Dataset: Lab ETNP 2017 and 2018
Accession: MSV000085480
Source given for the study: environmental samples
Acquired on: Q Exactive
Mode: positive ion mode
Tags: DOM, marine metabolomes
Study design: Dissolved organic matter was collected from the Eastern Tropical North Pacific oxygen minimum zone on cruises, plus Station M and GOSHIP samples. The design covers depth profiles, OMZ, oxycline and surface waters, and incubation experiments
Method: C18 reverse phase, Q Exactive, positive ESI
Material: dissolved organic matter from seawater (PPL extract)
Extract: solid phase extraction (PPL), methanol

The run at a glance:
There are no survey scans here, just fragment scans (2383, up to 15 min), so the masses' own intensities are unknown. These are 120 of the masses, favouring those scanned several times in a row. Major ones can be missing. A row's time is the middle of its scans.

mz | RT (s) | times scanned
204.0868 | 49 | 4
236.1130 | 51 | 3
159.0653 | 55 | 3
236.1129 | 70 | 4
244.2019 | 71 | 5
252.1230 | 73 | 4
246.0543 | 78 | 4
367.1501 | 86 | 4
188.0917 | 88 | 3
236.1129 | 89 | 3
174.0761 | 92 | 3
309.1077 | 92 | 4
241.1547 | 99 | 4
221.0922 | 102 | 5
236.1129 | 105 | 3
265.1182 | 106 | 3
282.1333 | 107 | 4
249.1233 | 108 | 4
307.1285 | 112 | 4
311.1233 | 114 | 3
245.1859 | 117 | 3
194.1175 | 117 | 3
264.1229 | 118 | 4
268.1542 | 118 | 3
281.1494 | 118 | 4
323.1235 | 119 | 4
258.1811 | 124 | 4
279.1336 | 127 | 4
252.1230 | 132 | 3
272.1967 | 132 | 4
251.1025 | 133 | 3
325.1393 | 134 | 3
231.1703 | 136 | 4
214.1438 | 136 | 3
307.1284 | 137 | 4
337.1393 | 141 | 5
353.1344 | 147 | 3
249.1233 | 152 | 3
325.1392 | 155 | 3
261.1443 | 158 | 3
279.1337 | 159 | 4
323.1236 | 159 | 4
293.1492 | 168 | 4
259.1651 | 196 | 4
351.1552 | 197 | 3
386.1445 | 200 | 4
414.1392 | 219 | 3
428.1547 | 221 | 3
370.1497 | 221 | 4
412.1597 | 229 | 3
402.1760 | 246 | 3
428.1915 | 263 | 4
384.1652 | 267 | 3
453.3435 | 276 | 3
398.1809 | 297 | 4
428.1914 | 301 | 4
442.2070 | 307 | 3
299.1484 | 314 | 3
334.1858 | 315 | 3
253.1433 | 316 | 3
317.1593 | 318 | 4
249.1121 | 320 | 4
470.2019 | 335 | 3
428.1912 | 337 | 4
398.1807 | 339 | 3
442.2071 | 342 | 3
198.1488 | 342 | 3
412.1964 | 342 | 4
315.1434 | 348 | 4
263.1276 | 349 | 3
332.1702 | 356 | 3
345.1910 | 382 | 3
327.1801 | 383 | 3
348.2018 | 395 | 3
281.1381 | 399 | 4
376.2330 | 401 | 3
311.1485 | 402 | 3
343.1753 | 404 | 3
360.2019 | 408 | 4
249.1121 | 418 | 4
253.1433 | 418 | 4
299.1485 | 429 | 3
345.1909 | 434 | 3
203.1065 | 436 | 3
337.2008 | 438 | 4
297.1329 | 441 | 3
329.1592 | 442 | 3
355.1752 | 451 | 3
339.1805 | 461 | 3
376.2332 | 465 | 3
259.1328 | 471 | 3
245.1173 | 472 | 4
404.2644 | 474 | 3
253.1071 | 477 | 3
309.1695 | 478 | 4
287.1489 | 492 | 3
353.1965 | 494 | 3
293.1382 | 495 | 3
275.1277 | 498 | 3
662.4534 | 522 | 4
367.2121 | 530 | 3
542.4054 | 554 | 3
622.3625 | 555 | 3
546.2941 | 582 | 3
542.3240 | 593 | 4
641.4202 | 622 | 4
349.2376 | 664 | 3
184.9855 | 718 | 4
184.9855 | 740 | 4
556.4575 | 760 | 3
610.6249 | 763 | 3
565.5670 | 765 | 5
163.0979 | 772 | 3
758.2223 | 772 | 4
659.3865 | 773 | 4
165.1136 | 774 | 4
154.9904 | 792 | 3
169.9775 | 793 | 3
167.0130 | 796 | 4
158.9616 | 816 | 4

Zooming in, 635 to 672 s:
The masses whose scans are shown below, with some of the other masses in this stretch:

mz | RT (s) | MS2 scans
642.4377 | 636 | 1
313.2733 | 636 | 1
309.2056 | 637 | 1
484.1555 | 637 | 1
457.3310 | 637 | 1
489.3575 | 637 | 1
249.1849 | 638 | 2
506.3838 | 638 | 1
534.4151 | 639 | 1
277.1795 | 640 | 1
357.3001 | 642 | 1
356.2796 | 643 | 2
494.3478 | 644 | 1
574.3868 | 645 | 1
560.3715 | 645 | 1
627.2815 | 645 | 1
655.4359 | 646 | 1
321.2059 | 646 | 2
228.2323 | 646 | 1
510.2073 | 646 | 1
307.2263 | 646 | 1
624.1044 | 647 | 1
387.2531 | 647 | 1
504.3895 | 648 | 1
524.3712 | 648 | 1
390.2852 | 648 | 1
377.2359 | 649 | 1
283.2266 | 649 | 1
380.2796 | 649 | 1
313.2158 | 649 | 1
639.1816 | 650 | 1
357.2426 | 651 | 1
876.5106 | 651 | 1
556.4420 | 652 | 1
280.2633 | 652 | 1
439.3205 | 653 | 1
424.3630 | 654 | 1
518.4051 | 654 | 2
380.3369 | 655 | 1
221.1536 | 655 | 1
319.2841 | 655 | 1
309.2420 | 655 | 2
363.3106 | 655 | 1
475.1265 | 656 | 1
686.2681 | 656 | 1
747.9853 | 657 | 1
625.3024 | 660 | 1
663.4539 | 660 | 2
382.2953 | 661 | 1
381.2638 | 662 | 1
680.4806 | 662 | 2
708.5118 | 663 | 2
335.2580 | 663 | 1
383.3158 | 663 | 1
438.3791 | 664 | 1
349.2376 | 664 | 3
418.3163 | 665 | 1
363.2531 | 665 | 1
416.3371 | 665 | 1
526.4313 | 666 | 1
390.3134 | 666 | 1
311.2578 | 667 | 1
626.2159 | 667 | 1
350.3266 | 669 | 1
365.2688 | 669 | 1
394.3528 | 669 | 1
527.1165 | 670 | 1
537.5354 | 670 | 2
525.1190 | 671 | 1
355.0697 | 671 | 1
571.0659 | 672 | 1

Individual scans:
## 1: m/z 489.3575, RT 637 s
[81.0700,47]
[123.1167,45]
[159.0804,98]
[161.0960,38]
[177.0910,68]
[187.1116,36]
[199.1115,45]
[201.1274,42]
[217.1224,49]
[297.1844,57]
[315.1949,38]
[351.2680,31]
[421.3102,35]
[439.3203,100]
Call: The ion is C30H49O5+. Estimated probability 1.00.
Peak assignments: 81.0700 C6H9+ | 123.1167 C9H15+ | 159.0804 C11H11O+ | 161.0960 C11H13O+ | 177.0910 C11H13O2+ | 187.1116 C13H15O+ | 199.1115 C14H15O+ | 201.1274 C14H17O+ | 217.1224 C14H17O2+ | 315.1949 C20H27O3+ | 421.3102 C29H41O2+ | 439.3203 C29H43O3+

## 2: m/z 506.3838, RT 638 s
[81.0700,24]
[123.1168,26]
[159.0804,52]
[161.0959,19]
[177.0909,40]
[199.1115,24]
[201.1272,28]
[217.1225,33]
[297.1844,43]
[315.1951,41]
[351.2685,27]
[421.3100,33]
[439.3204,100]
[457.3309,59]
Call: Likely formula C30H48O5 ([M+NH4]+, ion C30H52NO5+). Estimated probability 0.95.
Peak assignments: 81.0700 C6H9+ | 123.1168 C9H15+ | 159.0804 C11H11O+ | 161.0959 C11H13O+ | 177.0909 C11H13O2+ | 199.1115 C14H15O+ | 201.1272 C14H17O+ | 217.1225 C14H17O2+ | 421.3100 C29H41O2+ | 439.3204 C29H43O3+ | 457.3309 C29H45O4+

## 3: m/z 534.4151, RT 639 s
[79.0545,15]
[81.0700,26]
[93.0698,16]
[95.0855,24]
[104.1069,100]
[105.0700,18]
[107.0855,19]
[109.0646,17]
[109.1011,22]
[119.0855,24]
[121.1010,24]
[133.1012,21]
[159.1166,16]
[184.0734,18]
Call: Tentative composition C32H56NO5+. Estimated probability 0.58.
Peak assignments: 79.0545 C6H7+ | 81.0700 C6H9+ | 93.0698 C7H9+ | 95.0855 C7H11+ | 104.1069 C5H14NO+ | 105.0700 C8H9+ | 107.0855 C8H11+ | 109.0646 C7H9O+ | 109.1011 C8H13+ | 119.0855 C9H11+ | 121.1010 C9H13+ | 133.1012 C10H13+ | 159.1166 C12H15+

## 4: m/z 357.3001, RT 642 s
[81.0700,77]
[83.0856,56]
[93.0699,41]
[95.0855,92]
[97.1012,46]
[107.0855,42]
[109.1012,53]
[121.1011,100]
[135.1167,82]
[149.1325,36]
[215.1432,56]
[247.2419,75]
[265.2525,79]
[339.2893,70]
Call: [M+H]+ of MG 18:1, C21H40O4; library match, given at the level the spectrum supports. Class: monoacylglycerol.
Peak assignments: 81.0700 C6H9+ | 83.0856 C6H11+ | 93.0699 C7H9+ | 95.0855 C7H11+ | 97.1012 C7H13+ | 107.0855 C8H11+ | 109.1012 C8H13+ | 121.1011 C9H13+ | 135.1167 C10H15+ | 149.1325 C11H17+ | 247.2419 C18H31+ | 265.2525 C18H33O+ | 339.2893 C21H39O3+

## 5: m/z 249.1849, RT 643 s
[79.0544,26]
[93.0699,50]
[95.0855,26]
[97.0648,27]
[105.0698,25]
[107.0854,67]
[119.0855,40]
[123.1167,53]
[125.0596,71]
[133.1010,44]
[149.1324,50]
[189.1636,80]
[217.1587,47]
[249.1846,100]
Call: The ion is C16H25O2+. Estimated probability 1.00.
Peak assignments: 79.0544 C6H7+ | 93.0699 C7H9+ | 95.0855 C7H11+ | 97.0648 C6H9O+ | 105.0698 C8H9+ | 107.0854 C8H11+ | 119.0855 C9H11+ | 123.1167 C9H15+ | 125.0596 C7H9O2+ | 133.1010 C10H13+ | 149.1324 C11H17+ | 189.1636 C14H21+ | 217.1587 C15H21O+ | 249.1846 C16H25O2+ precursor

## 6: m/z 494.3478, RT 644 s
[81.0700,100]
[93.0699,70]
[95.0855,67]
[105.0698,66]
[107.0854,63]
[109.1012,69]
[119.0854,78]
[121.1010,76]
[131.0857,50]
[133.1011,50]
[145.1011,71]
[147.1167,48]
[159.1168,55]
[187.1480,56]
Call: The ion is C28H48NO6+. Estimated probability 0.99.
Peak assignments: 81.0700 C6H9+ | 93.0699 C7H9+ | 95.0855 C7H11+ | 105.0698 C8H9+ | 107.0854 C8H11+ | 109.1012 C8H13+ | 119.0854 C9H11+ | 121.1010 C9H13+ | 131.0857 C10H11+ | 133.1011 C10H13+ | 145.1011 C11H13+ | 147.1167 C11H15+ | 159.1168 C12H15+ | 187.1480 C14H19+

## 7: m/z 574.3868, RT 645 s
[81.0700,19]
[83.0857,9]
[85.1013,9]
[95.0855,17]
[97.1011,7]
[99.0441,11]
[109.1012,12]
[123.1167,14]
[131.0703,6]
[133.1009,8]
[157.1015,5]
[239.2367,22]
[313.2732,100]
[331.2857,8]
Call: Tentative formulas, best first: C30H57NO7P+ 0.85. If right, neutral C30H56NO7P, [M+H]+. Assuming C30H57NO7P+: peaks explained: 313.2732 C19H37O3+, 239.2367 C16H31O+, 157.1015 C12H13+, 133.1009 C10H13+, 131.0703 C6H11O3+, 123.1167 C9H15+, 109.1012 C8H13+, 99.0441 C5H7O2+, 97.1011 C7H13+, 95.0855 C7H11+, 85.1013 C6H13+, 83.0857 C6H11+, 81.0700 C6H9+. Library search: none.

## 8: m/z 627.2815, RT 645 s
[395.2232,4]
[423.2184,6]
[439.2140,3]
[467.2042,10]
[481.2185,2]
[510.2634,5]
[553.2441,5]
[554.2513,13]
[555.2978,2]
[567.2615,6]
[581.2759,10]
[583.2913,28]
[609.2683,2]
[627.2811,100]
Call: Likely formula C35H38N4O7 ([M+H]+, ion C35H39N4O7+). Estimated probability 0.98. Class: Tetrapyrroles and derivatives.
Peak assignments: 395.2232 C26H27N4+ | 423.2184 C27H27N4O+ | 467.2042 C25H29N3O6+• | 510.2634 C33H36NO4+ | 553.2441 C32H33N4O5+ | 555.2978 C33H39N4O4+ | 581.2759 C34H37N4O5+ | 583.2913 C34H39N4O5+ | 609.2683 C35H37N4O6+ | 627.2811 C35H39N4O7+ precursor

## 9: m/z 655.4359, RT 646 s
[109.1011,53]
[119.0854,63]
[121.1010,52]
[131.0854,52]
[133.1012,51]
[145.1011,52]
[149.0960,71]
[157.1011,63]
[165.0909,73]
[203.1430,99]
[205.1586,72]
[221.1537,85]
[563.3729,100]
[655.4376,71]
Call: Tentative composition C43H59O5+. Estimated probability 0.58.
Peak assignments: 109.1011 C8H13+ | 119.0854 C9H11+ | 121.1010 C9H13+ | 131.0854 C10H11+ | 133.1012 C10H13+ | 145.1011 C11H13+ | 149.0960 C10H13O+ | 157.1011 C12H13+ | 165.0909 C10H13O2+ | 203.1430 C14H19O+ | 205.1586 C14H21O+ | 221.1537 C14H21O2+ | 563.3729 C36H51O5+ | 655.4376 C43H59O5+ precursor

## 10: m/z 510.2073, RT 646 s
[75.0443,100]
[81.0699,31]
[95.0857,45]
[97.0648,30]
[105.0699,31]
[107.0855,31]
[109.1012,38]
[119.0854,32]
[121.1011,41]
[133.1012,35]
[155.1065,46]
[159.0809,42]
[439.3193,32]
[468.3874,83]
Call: Fragments with one fitting formula: 155.1065 C9H15O2+, 133.1012 C10H13+, 121.1011 C9H13+, 119.0854 C9H11+, 109.1012 C8H13+, 107.0855 C8H11+, 105.0699 C8H9+, 97.0648 C6H9O+, 95.0857 C7H11+, 81.0699 C6H9+, 75.0443 C3H7O2+. No formula scored well. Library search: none.

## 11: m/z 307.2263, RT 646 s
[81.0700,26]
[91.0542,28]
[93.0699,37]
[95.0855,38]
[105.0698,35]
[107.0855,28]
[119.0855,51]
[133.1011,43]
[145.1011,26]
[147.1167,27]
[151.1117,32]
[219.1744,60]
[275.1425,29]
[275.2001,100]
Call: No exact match. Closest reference: FA 18:2;O3 ([M+H-2H2O]+ 293.2111), shifted by +14.0157 (+CH2). That gives C19H31O3+. Probably one more CH2 (methylated form or homolog); the site is not known. The link is tentative.
Peak assignments: 81.0700 C6H9+ | 91.0542 C7H7+ | 93.0699 C7H9+ | 95.0855 C7H11+ | 105.0698 C8H9+ | 107.0855 C8H11+ | 119.0855 C9H11+ | 133.1011 C10H13+ | 145.1011 C11H13+ | 147.1167 C11H15+ | 151.1117 C10H15O+ | 275.2001 C18H27O2+

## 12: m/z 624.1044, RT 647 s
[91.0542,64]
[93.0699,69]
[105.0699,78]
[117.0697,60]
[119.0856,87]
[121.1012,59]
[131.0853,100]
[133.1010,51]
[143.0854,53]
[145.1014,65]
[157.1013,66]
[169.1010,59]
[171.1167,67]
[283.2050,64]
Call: Tentative formulas, best first: C22H26NO20+ 0.74. Assuming C22H26NO20+: assigned product ions: 171.1167 C13H15+, 169.1010 C13H13+, 157.1013 C12H13+, 145.1014 C11H13+, 143.0854 C11H11+, 133.1010 C10H13+, 131.0853 C10H11+, 121.1012 C9H13+, 119.0856 C9H11+, 117.0697 C9H9+, 105.0699 C8H9+, 93.0699 C7H9+, 91.0542 C7H7+. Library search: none.

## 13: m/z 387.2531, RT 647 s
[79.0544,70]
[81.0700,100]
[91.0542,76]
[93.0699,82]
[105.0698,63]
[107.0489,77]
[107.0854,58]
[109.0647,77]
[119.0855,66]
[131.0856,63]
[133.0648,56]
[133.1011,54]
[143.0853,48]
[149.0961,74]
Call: The ion is C24H35O4+. Estimated probability 1.00.
Peak assignments: 79.0544 C6H7+ | 81.0700 C6H9+ | 91.0542 C7H7+ | 93.0699 C7H9+ | 105.0698 C8H9+ | 107.0489 C7H7O+ | 107.0854 C8H11+ | 109.0647 C7H9O+ | 119.0855 C9H11+ | 131.0856 C10H11+ | 133.0648 C9H9O+ | 133.1011 C10H13+ | 143.0853 C11H11+ | 149.0961 C10H13O+

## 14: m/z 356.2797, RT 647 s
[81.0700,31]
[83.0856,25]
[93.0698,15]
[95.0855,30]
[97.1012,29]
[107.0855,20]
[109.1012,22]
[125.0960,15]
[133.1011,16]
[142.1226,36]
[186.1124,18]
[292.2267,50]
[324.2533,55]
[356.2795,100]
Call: Tentative composition C20H38NO4+. Estimated probability 0.86.
Peak assignments: 81.0700 C6H9+ | 83.0856 C6H11+ | 93.0698 C7H9+ | 95.0855 C7H11+ | 97.1012 C7H13+ | 107.0855 C8H11+ | 109.1012 C8H13+ | 125.0960 C8H13O+ | 133.1011 C10H13+ | 142.1226 C8H16NO+ | 186.1124 C9H16NO3+ | 292.2267 C18H30NO2+ | 324.2533 C19H34NO3+ | 356.2795 C20H38NO4+ precursor

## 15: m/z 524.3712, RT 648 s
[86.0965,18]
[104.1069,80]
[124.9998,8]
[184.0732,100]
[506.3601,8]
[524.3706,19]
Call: Lipid: LPC 18:0 (C26H54NO7P, [M+H]+).
Peak assignments: 86.0965 C5H12N+ | 104.1069 C5H14NO+ | 124.9998 C2H6O4P+ | 184.0732 C5H15NO4P+ | 506.3601 C26H53NO6P+ | 524.3706 C26H55NO7P+ precursor

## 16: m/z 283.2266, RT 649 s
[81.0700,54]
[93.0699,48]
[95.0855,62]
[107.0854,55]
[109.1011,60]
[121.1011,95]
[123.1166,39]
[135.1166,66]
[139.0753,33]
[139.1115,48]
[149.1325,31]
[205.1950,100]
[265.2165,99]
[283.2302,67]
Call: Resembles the [M+H]+ spectrum of FA 16:1 methyl ester (m/z 269.2475); the precursor differs by +O -H2. Likely C17H30O3, observed as [M+H]+. The scaffold is a hypothesis.
Peak assignments: 81.0700 C6H9+ | 93.0699 C7H9+ | 95.0855 C7H11+ | 107.0854 C8H11+ | 109.1011 C8H13+ | 121.1011 C9H13+ | 123.1166 C9H15+ | 135.1166 C10H15+ | 139.0753 C8H11O2+ | 139.1115 C9H15O+ | 149.1325 C11H17+

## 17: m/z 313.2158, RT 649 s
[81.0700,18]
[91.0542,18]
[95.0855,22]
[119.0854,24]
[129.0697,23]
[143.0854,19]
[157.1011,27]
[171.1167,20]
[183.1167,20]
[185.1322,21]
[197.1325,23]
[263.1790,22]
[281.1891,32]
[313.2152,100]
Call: The ion is C21H29O2+. Estimated probability 1.00.
Peak assignments: 81.0700 C6H9+ | 91.0542 C7H7+ | 95.0855 C7H11+ | 119.0854 C9H11+ | 129.0697 C10H9+ | 143.0854 C11H11+ | 157.1011 C12H13+ | 171.1167 C13H15+ | 183.1167 C14H15+ | 185.1322 C14H17+ | 197.1325 C15H17+ | 263.1790 C20H23+ | 281.1891 C20H25O+ | 313.2152 C21H29O2+ precursor

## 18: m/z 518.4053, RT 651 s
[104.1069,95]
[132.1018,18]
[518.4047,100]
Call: The ion is C28H56NO7+. Estimated probability 0.98.
Peak assignments: 104.1069 C5H14NO+ | 132.1018 C6H14NO2+ | 518.4047 C28H56NO7+ precursor

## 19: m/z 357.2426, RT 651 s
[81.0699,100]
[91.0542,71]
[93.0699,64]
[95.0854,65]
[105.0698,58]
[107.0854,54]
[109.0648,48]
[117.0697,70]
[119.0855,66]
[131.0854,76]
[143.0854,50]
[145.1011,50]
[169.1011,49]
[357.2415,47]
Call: The ion is C23H33O3+. Estimated probability 1.00.
Peak assignments: 81.0699 C6H9+ | 91.0542 C7H7+ | 93.0699 C7H9+ | 95.0854 C7H11+ | 105.0698 C8H9+ | 107.0854 C8H11+ | 109.0648 C7H9O+ | 117.0697 C9H9+ | 119.0855 C9H11+ | 131.0854 C10H11+ | 143.0854 C11H11+ | 145.1011 C11H13+ | 169.1011 C13H13+ | 357.2415 C23H33O3+ precursor

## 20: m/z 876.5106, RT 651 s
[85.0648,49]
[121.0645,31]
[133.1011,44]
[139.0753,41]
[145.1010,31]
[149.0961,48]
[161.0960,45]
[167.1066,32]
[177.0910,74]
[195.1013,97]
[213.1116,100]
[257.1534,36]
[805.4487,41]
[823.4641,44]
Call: The ion is C47H74NO14+. Estimated probability 1.00.
Peak assignments: 85.0648 C5H9O+ | 121.0645 C8H9O+ | 133.1011 C10H13+ | 139.0753 C8H11O2+ | 145.1010 C11H13+ | 149.0961 C10H13O+ | 161.0960 C11H13O+ | 167.1066 C10H15O2+ | 177.0910 C11H13O2+ | 195.1013 C11H15O3+ | 213.1116 C11H17O4+ | 257.1534 C17H21O2+ | 805.4487 C47H65O11+ | 823.4641 C47H67O12+

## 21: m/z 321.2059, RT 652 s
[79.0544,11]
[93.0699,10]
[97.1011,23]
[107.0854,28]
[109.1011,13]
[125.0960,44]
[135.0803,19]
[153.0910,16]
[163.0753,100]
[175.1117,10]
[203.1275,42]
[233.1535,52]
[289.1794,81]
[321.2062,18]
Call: Likely formula C19H28O4 ([M+H]+, ion C19H29O4+). Estimated probability 0.98.
Peak assignments: 79.0544 C6H7+ | 93.0699 C7H9+ | 97.1011 C7H13+ | 107.0854 C8H11+ | 109.1011 C8H13+ | 125.0960 C8H13O+ | 135.0803 C9H11O+ | 153.0910 C9H13O2+ | 163.0753 C10H11O2+ | 175.1117 C12H15O+ | 203.1275 C10H19O4+ | 233.1535 C15H21O2+ | 289.1794 C18H25O3+ | 321.2062 C19H29O4+ precursor

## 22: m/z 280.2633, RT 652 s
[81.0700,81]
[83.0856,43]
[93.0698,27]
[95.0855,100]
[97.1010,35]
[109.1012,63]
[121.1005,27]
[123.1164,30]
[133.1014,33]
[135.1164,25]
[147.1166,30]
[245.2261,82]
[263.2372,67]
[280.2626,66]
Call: The ion is C18H34NO+. Estimated probability 0.99. Class: Fatty Acyls.
Peak assignments: 81.0700 C6H9+ | 83.0856 C6H11+ | 93.0698 C7H9+ | 95.0855 C7H11+ | 97.1010 C7H13+ | 109.1012 C8H13+ | 121.1005 C9H13+ | 123.1164 C9H15+ | 133.1014 C10H13+ | 135.1164 C10H15+ | 147.1166 C11H15+ | 245.2261 C18H29+ | 263.2372 C18H31O+ | 280.2626 C18H34NO+ precursor

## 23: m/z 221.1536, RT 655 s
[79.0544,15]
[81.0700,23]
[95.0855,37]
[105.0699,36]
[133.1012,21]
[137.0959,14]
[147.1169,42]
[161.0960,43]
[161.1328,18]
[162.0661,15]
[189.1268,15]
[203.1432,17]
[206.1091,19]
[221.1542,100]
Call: Likely formula C14H20O2 ([M+H]+, ion C14H21O2+). Estimated probability 0.83.
Peak assignments: 79.0544 C6H7+ | 81.0700 C6H9+ | 95.0855 C7H11+ | 105.0699 C8H9+ | 133.1012 C10H13+ | 137.0959 C9H13O+ | 147.1169 C11H15+ | 161.0960 C11H13O+ | 161.1328 C12H17+ | 189.1268 C13H17O+ | 203.1432 C14H19O+ | 221.1542 C14H21O2+ precursor

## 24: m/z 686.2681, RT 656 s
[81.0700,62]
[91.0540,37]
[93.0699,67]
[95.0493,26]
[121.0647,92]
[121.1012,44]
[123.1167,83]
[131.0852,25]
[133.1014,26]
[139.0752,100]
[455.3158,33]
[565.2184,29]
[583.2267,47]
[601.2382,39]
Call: Fragments with one fitting formula: 133.1014 C10H13+, 131.0852 C10H11+, 123.1167 C9H15+, 121.1012 C9H13+, 121.0647 C8H9O+, 95.0493 C6H7O+, 93.0699 C7H9+, 91.0540 C7H7+, 81.0700 C6H9+. Possible markers: 91.0540 (benzyl or tropylium). Tentative formulas, best first: C31H44NO16+ 0.14. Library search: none.

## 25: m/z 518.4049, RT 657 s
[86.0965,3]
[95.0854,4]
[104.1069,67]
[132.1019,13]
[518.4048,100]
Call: Tentatively LDGCC 18:0, CCCCCCCCCCCCCCCCCC(=O)OCC(O)COC(OCC[N+](C)(C)C)C(=O)[O-] or a related isomer (C28H55NO7, [M+H]+). Estimated probability 0.59.
Peak assignments: 86.0965 C5H12N+ | 95.0854 C7H11+ | 104.1069 C5H14NO+ | 132.1019 C6H14NO2+ | 518.4048 C28H56NO7+ precursor

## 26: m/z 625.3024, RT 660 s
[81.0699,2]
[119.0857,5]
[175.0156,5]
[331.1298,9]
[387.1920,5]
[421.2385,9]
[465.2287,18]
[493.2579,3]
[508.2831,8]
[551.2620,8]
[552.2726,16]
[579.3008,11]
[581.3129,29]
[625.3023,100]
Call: Likely formula C36H40N4O6 ([M+H]+, ion C36H41N4O6+). Estimated probability 0.94. Class: Tetrapyrroles and derivatives.
Chance of each structure for C36H40N4O6 [M+H]+: C=Cc1c(C)c2cc3nc(c(CC(=O)OC)c4nc(cc5[nH]c(cc1[nH]2)c(C)c5CC)C(C)=C4C(=O)O)C(CCC(=O)OC)C3C (0.22) | something else (0.78)
Peak assignments: 81.0699 C6H9+ | 119.0857 C9H11+ | 331.1298 C17H19N2O5+ | 387.1920 C21H27N2O5+ | 581.3129 C35H41N4O4+ | 625.3023 C36H41N4O6+ precursor

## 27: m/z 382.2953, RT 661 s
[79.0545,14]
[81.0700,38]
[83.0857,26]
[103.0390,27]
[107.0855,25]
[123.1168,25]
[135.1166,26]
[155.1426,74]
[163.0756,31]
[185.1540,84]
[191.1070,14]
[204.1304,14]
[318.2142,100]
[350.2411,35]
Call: Tentative composition C22H40NO4+. Estimated probability 0.51.
Peak assignments: 79.0545 C6H7+ | 81.0700 C6H9+ | 83.0857 C6H11+ | 103.0390 C4H7O3+ | 107.0855 C8H11+ | 123.1168 C9H15+ | 135.1166 C10H15+ | 155.1426 C10H19O+ | 163.0756 C10H11O2+ | 185.1540 C11H21O2+ | 191.1070 C12H15O2+

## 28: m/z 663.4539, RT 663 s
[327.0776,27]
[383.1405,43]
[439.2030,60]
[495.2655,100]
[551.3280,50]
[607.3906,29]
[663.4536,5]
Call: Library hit: Tris(2,4-di-tert-butylphenyl)phosphate; C42H63O4P; [M+H]+; CC(C)(C)c1ccc(OP(=O)(Oc2ccc(C(C)(C)C)cc2C(C)(C)C)Oc2ccc(C(C)(C)C)cc2C(C)(C)C)c(C(C)(C)C)c1. Class: Organic phosphoric acids and derivatives.
Peak assignments: 383.1405 C22H24O4P+ | 439.2030 C26H32O4P+ | 495.2655 C30H40O4P+ | 551.3280 C34H48O4P+ | 607.3906 C38H56O4P+ | 663.4536 C42H64O4P+ precursor

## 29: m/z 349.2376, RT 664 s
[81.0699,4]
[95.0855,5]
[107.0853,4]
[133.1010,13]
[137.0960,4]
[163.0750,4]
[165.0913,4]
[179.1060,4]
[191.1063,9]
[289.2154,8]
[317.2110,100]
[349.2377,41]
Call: The ion is C21H33O4+. Estimated probability 1.00.
Peak assignments: 81.0699 C6H9+ | 95.0855 C7H11+ | 107.0853 C8H11+ | 133.1010 C10H13+ | 137.0960 C9H13O+ | 163.0750 C10H11O2+ | 165.0913 C10H13O2+ | 179.1060 C11H15O2+ | 191.1063 C12H15O2+ | 289.2154 C19H29O2+ | 317.2110 C20H29O3+ | 349.2377 C21H33O4+ precursor

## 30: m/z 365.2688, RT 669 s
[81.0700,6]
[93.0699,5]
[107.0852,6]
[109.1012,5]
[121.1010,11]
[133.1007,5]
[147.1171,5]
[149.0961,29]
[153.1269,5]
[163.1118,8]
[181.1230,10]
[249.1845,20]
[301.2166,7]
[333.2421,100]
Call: The ion is C22H37O4+. Estimated probability 1.00.
Peak assignments: 81.0700 C6H9+ | 93.0699 C7H9+ | 107.0852 C8H11+ | 109.1012 C8H13+ | 121.1010 C9H13+ | 133.1007 C10H13+ | 147.1171 C11H15+ | 149.0961 C10H13O+ | 153.1269 C10H17O+ | 163.1118 C11H15O+ | 181.1230 C11H17O2+ | 249.1845 C16H25O2+ | 301.2166 C20H29O2+ | 333.2421 C21H33O3+

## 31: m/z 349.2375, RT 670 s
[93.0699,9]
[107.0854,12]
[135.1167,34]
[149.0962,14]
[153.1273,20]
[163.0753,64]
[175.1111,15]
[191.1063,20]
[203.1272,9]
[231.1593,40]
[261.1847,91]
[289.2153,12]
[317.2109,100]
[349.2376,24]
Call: The ion is C21H33O4+. Estimated probability 1.00.
Peak assignments: 93.0699 C7H9+ | 107.0854 C8H11+ | 135.1167 C10H15+ | 149.0962 C10H13O+ | 153.1273 C10H17O+ | 163.0753 C10H11O2+ | 175.1111 C12H15O+ | 191.1063 C12H15O2+ | 203.1272 C10H19O4+ | 231.1593 C12H23O4+ | 261.1847 C17H25O2+ | 289.2153 C19H29O2+ | 317.2109 C20H29O3+ | 349.2376 C21H33O4+ precursor

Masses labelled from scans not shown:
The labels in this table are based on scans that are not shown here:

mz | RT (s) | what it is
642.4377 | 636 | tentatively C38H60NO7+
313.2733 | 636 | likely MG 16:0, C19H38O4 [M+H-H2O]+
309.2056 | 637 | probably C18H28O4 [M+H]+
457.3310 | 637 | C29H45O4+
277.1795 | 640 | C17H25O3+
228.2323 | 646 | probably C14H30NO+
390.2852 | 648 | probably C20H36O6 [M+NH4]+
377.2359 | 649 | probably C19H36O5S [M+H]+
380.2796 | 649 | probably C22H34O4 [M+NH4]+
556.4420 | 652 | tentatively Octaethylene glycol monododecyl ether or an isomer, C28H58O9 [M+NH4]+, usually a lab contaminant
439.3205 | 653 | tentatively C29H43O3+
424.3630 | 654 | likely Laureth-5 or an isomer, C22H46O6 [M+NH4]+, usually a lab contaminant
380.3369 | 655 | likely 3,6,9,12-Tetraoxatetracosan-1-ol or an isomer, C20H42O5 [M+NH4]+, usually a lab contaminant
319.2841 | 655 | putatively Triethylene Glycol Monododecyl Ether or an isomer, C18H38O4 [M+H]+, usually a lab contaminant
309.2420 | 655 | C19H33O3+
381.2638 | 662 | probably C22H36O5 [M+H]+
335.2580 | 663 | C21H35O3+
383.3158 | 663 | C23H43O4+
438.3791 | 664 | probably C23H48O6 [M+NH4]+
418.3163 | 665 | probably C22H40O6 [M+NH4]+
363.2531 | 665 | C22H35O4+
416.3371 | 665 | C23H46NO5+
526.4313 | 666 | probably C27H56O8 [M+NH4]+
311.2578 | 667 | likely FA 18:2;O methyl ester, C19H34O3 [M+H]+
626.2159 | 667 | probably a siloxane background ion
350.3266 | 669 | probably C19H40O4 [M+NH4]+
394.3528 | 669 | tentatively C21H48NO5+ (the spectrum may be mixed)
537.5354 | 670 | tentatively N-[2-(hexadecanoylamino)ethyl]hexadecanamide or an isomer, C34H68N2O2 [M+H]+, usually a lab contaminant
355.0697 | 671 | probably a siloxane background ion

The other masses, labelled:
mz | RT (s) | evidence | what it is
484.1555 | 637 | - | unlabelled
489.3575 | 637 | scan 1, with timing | probably [M+H]+ of the molecule that gives 506.3838 (C30H48O5)
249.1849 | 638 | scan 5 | C16H25O2+
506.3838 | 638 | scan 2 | probably C30H48O5 [M+NH4]+
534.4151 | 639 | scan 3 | tentatively C32H56NO5+
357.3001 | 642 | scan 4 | putatively MG 18:1, C21H40O4 [M+H]+
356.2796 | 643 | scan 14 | tentatively C20H38NO4+
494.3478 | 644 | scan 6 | C28H48NO6+
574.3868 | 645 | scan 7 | unlabelled
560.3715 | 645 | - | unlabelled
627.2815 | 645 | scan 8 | probably C35H38N4O7 [M+H]+
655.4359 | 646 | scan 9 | tentatively C43H59O5+
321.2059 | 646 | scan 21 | probably C19H28O4 [M+H]+
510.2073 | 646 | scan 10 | unlabelled
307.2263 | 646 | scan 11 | C19H31O3+
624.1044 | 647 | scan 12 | unlabelled
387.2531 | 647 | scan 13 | C24H35O4+
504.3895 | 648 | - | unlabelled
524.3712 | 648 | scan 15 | LPC 18:0, C26H54NO7P [M+H]+
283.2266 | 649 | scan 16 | probably C17H30O3 [M+H]+
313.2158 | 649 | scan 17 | C21H29O2+
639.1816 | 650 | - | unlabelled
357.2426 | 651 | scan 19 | C23H33O3+
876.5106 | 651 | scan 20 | C47H74NO14+
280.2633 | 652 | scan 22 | C18H34NO+
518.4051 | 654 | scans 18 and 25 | tentatively LDGCC 18:0 or an isomer, C28H55NO7 [M+H]+
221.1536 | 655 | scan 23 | probably C14H20O2 [M+H]+
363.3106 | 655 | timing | probably [M+H]+ of the molecule that gives 380.3369 (likely 3,6,9,12-Tetraoxatetracosan-1-ol or an isomer), usually a lab contaminant
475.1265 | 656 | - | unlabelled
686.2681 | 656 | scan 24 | unlabelled
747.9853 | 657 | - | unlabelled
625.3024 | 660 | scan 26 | probably C36H40N4O6 [M+H]+
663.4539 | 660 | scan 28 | putatively Tris(2,4-di-tert-butylphenyl)phosphate, C42H63O4P [M+H]+, usually a lab contaminant
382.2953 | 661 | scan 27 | tentatively C22H40NO4+
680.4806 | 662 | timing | probably [M+NH4]+ of the molecule that gives 663.4539 (putatively Tris(2,4-di-tert-butylphenyl)phosphate), usually a lab contaminant
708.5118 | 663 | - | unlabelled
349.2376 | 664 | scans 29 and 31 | C21H33O4+
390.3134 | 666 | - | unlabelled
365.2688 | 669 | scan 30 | C22H37O4+
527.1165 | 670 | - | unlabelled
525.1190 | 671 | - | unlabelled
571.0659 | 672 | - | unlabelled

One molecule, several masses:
- At 638 s, 2 masses probably come from one molecule, C30H48O5: 506.3838 [M+NH4]+ and 489.3575 [M+H]+.
- At 655 s, 2 masses probably come from one molecule, likely 3,6,9,12-Tetraoxatetracosan-1-ol or an isomer (C20H42O5), usually a lab contaminant: 380.3369 [M+NH4]+ and 363.3106 [M+H]+.
- At 660 s, 2 masses probably come from one molecule, putatively Tris(2,4-di-tert-butylphenyl)phosphate (C42H63O4P), usually a lab contaminant: 663.4539 [M+H]+ and 680.4806 [M+NH4]+.